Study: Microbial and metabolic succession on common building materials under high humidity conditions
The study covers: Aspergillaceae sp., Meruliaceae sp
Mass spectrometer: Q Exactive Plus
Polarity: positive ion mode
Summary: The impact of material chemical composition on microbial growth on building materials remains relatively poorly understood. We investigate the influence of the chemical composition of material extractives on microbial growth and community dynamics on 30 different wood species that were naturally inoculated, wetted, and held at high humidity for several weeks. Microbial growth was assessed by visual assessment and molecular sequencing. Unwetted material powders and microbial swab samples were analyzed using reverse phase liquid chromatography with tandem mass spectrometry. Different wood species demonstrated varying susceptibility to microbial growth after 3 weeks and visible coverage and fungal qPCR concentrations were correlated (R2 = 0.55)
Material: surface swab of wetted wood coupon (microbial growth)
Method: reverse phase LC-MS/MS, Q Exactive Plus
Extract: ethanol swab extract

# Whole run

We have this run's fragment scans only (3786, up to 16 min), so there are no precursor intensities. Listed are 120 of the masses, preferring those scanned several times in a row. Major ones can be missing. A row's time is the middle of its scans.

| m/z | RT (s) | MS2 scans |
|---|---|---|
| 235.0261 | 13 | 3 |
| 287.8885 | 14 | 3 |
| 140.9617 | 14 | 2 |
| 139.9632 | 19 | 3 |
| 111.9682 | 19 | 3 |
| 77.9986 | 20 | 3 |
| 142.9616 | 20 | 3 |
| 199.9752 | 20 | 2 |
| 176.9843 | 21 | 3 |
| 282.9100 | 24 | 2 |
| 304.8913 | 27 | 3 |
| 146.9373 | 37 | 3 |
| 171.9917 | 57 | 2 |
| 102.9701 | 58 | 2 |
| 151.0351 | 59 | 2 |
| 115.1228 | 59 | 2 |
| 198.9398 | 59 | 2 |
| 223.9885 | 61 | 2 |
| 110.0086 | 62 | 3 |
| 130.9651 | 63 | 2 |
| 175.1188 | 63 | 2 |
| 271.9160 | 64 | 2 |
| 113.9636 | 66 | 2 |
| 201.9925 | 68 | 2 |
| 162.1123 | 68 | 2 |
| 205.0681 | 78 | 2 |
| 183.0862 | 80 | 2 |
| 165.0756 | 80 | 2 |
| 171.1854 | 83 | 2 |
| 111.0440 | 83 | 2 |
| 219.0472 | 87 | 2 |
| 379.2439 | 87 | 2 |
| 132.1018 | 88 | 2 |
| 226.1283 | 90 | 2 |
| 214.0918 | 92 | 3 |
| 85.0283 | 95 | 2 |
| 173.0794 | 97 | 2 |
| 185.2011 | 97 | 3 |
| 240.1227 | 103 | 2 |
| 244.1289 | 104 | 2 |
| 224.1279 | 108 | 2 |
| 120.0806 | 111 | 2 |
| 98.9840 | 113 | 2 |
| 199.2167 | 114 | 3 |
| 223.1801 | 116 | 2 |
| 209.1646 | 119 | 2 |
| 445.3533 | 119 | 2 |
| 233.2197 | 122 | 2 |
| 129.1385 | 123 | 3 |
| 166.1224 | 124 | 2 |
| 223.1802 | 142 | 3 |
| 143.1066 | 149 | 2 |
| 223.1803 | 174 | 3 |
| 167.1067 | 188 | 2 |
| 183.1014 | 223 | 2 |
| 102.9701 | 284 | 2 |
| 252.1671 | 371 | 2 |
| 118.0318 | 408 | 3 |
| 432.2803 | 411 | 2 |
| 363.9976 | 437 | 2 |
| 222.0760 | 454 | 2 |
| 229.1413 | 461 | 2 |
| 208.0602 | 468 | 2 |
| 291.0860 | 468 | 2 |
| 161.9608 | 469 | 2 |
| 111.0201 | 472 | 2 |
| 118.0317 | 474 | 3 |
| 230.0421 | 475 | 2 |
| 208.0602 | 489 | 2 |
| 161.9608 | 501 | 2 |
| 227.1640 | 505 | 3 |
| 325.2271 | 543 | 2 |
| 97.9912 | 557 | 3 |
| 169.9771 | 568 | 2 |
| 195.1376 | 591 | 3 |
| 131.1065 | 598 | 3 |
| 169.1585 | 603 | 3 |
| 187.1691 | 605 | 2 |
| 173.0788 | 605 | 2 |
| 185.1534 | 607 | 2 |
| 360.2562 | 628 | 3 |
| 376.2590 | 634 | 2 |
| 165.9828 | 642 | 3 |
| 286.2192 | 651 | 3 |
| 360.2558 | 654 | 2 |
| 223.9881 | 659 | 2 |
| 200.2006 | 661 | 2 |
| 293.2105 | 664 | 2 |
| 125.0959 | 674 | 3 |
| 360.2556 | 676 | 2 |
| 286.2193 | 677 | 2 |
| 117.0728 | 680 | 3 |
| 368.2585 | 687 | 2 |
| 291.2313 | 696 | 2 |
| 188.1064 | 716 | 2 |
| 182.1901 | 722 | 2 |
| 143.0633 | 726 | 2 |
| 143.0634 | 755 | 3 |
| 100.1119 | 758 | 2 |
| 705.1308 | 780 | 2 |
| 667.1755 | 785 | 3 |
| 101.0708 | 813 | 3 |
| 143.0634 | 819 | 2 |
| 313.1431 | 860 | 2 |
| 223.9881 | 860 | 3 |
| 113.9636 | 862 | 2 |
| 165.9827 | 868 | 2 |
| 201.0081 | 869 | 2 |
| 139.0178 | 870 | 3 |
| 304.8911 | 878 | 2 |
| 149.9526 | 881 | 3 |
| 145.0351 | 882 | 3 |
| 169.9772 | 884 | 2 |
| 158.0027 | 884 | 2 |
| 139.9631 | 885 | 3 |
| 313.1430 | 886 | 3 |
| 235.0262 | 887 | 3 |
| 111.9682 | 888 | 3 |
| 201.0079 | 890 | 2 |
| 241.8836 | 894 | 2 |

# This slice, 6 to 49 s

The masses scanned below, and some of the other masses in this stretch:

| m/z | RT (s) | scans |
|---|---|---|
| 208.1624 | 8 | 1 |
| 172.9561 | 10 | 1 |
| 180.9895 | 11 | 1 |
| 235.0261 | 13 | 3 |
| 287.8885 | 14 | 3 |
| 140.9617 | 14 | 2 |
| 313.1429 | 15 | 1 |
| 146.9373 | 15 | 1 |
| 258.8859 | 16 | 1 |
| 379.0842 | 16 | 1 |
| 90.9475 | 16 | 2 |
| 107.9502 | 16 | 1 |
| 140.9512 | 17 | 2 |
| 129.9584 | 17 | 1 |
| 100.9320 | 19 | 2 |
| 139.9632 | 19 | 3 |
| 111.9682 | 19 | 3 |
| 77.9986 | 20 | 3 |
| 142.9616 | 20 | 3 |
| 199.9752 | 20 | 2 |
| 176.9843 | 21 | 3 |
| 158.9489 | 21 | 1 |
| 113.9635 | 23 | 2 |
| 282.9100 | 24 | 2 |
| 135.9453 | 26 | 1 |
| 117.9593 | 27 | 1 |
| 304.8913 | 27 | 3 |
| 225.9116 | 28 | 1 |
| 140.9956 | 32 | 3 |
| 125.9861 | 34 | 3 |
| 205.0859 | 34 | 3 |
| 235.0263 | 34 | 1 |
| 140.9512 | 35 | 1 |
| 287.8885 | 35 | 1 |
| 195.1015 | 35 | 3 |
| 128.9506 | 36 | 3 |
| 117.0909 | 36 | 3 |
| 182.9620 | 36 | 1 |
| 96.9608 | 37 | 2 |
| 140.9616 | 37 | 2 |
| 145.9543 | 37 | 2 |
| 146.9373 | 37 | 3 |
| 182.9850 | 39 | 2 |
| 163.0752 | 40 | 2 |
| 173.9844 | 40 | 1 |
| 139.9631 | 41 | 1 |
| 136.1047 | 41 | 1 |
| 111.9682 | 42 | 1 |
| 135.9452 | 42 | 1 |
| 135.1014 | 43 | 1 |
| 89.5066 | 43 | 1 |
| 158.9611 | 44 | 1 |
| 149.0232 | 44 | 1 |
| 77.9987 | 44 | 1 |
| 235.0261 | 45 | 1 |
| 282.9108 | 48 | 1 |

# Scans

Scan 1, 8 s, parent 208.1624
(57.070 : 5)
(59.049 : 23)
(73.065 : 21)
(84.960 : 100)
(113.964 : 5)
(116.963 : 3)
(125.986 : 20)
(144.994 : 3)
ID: Unassigned.

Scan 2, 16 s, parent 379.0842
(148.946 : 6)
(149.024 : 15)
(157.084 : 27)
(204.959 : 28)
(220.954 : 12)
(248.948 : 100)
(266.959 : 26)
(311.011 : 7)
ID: Formula candidates: C12H20NaO12+ 0.81. If right, neutral C12H20O12, [M+Na]+. Assuming C12H20NaO12+: fragment formulas: 157.084 C6H14NaO3+, 149.024 C8H5O3+.

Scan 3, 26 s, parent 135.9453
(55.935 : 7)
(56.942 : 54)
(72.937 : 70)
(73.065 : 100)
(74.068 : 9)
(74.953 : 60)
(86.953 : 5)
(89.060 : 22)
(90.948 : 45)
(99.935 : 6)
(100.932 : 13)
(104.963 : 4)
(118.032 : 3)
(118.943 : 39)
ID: No annotation.

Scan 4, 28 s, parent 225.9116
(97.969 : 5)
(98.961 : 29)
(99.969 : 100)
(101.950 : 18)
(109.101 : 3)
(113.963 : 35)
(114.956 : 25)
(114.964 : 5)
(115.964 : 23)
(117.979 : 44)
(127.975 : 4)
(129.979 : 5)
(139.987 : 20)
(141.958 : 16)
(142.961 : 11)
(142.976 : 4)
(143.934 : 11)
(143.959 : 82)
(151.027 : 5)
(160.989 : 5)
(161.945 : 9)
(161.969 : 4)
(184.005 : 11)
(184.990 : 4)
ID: Likely inorganic or metal-containing ion.

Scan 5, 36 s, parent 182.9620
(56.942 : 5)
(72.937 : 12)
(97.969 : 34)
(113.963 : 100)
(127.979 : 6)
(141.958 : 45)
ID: Likely inorganic or metal-containing ion.

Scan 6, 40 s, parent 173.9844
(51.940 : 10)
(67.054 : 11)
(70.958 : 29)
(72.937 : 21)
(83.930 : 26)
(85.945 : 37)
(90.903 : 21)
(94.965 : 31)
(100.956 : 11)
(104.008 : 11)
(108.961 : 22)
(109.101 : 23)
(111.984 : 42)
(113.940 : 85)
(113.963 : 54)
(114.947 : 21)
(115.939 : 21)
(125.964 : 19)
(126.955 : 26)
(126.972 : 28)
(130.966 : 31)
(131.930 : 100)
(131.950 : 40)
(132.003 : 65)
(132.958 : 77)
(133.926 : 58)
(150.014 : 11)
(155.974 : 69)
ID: Likely inorganic or metal-containing ion.

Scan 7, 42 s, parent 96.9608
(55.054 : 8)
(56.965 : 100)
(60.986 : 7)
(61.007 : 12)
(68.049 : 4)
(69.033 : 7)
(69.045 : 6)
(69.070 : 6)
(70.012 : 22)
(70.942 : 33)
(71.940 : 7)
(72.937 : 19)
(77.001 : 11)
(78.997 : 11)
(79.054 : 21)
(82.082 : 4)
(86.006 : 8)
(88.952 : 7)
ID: Not annotated.

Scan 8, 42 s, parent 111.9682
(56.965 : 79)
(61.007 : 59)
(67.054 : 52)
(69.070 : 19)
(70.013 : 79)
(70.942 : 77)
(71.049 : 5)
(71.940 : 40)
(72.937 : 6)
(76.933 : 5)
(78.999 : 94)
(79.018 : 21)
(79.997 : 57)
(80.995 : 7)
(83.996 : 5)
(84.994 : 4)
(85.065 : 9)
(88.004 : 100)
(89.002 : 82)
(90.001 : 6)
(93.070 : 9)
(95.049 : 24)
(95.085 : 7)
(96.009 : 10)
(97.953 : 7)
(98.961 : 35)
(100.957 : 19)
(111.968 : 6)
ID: No confident match or formula.

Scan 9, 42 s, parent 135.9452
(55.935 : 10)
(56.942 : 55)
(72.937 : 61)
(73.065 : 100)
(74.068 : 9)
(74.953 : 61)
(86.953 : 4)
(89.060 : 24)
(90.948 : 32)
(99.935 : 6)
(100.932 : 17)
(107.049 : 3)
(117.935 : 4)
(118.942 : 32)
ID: Unknown.

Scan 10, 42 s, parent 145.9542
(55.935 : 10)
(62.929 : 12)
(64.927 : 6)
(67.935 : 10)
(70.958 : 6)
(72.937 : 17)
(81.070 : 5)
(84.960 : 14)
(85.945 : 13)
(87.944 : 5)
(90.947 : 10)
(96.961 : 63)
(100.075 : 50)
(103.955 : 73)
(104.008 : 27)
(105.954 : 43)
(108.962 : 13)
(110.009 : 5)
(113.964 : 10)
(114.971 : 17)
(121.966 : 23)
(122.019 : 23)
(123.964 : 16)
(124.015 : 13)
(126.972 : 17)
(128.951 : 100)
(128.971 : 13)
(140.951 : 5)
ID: Likely inorganic or metal-containing ion.

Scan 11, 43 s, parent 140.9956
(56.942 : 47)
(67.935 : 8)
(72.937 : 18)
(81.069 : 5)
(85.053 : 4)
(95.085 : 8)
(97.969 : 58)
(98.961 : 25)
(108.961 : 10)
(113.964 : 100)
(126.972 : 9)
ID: Likely inorganic or metal-containing ion.

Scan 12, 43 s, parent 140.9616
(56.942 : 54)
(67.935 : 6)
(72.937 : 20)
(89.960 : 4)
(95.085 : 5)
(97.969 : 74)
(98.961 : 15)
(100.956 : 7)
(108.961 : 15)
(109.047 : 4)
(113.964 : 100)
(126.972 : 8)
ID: Likely inorganic or metal-containing ion.

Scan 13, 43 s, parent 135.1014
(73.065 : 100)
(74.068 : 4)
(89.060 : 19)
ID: Likely 2-(2-Ethoxyethoxy)ethanol, CCOCCOCCO (C6H14O3, [M+H]+).
Structure candidates for C6H14O3 [M+H]+, most likely first: 80% 2-(2-Ethoxyethoxy)ethanol, CCOCCOCCO; 20% other
Peaks: 89.060 = C4H9O2+ loss of C2H6O; 73.065 = C4H9O+ loss of C2H6O2

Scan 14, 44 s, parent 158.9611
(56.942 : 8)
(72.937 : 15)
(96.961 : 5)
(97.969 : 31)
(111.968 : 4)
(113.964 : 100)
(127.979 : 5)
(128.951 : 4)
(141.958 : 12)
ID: Likely inorganic or metal-containing ion.

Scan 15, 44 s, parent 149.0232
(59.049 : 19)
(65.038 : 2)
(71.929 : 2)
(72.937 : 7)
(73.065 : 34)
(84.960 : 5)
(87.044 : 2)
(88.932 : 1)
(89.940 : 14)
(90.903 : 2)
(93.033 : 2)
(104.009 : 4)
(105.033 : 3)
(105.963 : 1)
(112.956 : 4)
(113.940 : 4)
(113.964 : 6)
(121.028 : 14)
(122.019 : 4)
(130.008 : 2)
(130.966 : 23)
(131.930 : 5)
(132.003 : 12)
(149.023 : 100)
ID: Best ion formula, uncertain: C8H5O3+. May be an in-source fragment.

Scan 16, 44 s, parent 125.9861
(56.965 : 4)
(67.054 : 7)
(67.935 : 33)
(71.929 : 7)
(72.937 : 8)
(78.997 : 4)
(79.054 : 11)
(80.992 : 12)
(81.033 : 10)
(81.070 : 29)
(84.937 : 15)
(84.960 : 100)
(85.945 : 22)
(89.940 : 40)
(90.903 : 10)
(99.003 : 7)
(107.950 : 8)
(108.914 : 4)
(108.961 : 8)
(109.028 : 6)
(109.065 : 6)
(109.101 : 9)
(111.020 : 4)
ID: No confident match or formula.

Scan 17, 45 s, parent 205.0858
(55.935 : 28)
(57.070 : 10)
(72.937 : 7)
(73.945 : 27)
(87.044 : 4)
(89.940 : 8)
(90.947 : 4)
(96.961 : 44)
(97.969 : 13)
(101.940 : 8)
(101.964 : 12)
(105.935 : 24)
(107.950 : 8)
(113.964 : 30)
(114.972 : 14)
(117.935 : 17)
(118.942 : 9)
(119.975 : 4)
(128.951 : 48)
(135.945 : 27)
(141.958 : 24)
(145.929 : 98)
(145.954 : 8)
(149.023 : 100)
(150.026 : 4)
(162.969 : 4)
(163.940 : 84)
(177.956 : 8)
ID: Tentatively Monobutyl phthalate, CCCCOC(=O)c1ccccc1C(=O)O or a related isomer (C12H14O4, [M+H-H2O]+). Much of the strong signal is not assigned to this ion.

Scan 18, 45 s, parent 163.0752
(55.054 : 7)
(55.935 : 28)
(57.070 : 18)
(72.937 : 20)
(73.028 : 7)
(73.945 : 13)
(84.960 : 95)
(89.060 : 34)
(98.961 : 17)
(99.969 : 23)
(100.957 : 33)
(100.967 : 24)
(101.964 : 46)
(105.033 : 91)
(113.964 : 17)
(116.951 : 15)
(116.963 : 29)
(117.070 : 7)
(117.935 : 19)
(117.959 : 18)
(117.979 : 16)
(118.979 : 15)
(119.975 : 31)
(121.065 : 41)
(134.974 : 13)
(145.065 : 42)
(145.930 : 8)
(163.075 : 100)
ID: C10H11O2+; most likely C10H10O2 as [M+H]+. No structure assigned. Much of the strong signal is not assigned to this ion.

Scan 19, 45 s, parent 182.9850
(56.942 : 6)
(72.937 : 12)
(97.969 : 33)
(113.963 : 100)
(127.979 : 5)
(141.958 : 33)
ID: Likely inorganic or metal-containing ion.

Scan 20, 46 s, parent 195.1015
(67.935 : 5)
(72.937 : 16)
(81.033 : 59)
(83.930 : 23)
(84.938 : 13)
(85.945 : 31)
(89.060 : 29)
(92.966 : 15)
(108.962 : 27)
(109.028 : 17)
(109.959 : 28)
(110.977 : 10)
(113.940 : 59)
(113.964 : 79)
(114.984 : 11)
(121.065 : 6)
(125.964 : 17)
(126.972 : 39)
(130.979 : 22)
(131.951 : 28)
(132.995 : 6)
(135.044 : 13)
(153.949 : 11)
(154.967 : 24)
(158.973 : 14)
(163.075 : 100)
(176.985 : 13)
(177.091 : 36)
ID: C11H15O3+; most likely C11H14O3 as [M+H]+. No structure assigned. Much of the strong signal is not assigned to this ion.

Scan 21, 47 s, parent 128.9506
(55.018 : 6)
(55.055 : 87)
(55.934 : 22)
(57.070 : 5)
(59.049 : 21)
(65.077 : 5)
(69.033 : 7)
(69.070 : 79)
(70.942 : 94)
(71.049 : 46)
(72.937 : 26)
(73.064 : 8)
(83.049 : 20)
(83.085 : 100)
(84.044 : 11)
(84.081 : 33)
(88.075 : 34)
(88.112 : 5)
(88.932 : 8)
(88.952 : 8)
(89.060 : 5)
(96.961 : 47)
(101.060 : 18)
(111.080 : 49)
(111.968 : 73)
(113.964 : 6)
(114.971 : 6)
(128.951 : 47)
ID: Unassigned.

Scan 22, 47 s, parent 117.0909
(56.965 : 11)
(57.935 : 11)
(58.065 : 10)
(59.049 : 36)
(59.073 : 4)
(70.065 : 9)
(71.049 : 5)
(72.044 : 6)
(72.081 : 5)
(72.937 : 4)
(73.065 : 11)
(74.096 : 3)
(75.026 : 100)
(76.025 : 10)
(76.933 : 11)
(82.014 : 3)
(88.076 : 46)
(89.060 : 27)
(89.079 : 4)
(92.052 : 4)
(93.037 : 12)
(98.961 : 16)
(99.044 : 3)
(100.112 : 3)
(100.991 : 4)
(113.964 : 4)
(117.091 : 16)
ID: Best ion formula, uncertain: C6H13O2+. May be an in-source fragment. Much of the strong signal is not assigned to this ion.

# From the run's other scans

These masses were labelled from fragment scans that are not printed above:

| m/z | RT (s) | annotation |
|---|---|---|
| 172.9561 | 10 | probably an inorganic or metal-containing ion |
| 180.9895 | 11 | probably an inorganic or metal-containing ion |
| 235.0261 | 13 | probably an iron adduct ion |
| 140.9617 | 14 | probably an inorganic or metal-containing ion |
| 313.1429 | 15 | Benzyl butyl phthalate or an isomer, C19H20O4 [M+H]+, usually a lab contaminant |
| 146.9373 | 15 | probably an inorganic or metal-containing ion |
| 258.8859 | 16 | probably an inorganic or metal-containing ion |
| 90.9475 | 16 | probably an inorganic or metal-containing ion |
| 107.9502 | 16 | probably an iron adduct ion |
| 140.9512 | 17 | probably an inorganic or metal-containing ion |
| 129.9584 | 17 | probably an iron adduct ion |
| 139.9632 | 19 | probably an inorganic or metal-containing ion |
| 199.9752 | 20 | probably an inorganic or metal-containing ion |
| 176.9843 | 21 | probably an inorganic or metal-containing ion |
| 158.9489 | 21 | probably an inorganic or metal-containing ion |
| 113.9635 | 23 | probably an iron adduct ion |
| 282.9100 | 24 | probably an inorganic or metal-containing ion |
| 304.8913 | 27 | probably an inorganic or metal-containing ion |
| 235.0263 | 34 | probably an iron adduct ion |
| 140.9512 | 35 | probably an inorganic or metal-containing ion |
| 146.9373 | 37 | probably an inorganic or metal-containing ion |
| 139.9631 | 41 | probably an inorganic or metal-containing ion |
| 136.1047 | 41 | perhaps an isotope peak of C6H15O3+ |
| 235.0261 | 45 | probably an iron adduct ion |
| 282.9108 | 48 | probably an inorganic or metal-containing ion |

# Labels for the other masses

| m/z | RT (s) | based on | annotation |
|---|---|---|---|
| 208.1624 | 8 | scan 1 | unassigned |
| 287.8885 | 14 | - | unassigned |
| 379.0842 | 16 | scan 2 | unassigned |
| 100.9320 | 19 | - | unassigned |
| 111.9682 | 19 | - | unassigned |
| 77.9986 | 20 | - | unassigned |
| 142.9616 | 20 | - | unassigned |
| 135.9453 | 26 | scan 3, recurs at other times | unassigned (perhaps background, or a peak's tail) |
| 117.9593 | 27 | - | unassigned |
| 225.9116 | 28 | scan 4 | probably an inorganic or metal-containing ion |
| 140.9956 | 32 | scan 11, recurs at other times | probably an inorganic or metal-containing ion (perhaps background, or a peak's tail) |
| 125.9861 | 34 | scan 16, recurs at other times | unassigned (perhaps background, or a peak's tail) |
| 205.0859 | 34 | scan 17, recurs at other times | tentatively Monobutyl phthalate or an isomer, C12H14O4 [M+H-H2O]+ (the spectrum may be mixed), usually a lab contaminant (perhaps background, or a peak's tail) |
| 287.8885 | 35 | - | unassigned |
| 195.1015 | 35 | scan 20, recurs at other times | probably C11H14O3 [M+H]+ (the spectrum may be mixed) (perhaps background, or a peak's tail) |
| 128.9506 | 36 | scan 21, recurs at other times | unassigned (perhaps background, or a peak's tail) |
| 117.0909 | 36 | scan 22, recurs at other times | tentatively C6H13O2+ (the spectrum may be mixed) (perhaps background, or a peak's tail) |
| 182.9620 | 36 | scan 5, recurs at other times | probably an inorganic or metal-containing ion (perhaps background, or a peak's tail) |
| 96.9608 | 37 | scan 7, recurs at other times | unassigned (perhaps background, or a peak's tail) |
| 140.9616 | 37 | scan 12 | probably an inorganic or metal-containing ion |
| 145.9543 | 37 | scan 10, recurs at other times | probably an inorganic or metal-containing ion (perhaps background, or a peak's tail) |
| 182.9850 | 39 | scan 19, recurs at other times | probably an inorganic or metal-containing ion (perhaps background, or a peak's tail) |
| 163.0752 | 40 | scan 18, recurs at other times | probably C10H10O2 [M+H]+ (the spectrum may be mixed) (perhaps background, or a peak's tail) |
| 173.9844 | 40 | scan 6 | probably an inorganic or metal-containing ion |
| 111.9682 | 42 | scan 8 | unassigned |
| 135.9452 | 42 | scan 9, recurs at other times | unassigned (perhaps background, or a peak's tail) |
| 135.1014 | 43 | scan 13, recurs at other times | likely 2-(2-Ethoxyethoxy)ethanol, C6H14O3 [M+H]+, usually a lab contaminant (perhaps background, or a peak's tail) |
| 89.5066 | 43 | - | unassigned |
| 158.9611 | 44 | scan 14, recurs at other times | probably an inorganic or metal-containing ion (perhaps background, or a peak's tail) |
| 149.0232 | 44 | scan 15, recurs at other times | tentatively C8H5O3+ (perhaps background, or a peak's tail) |
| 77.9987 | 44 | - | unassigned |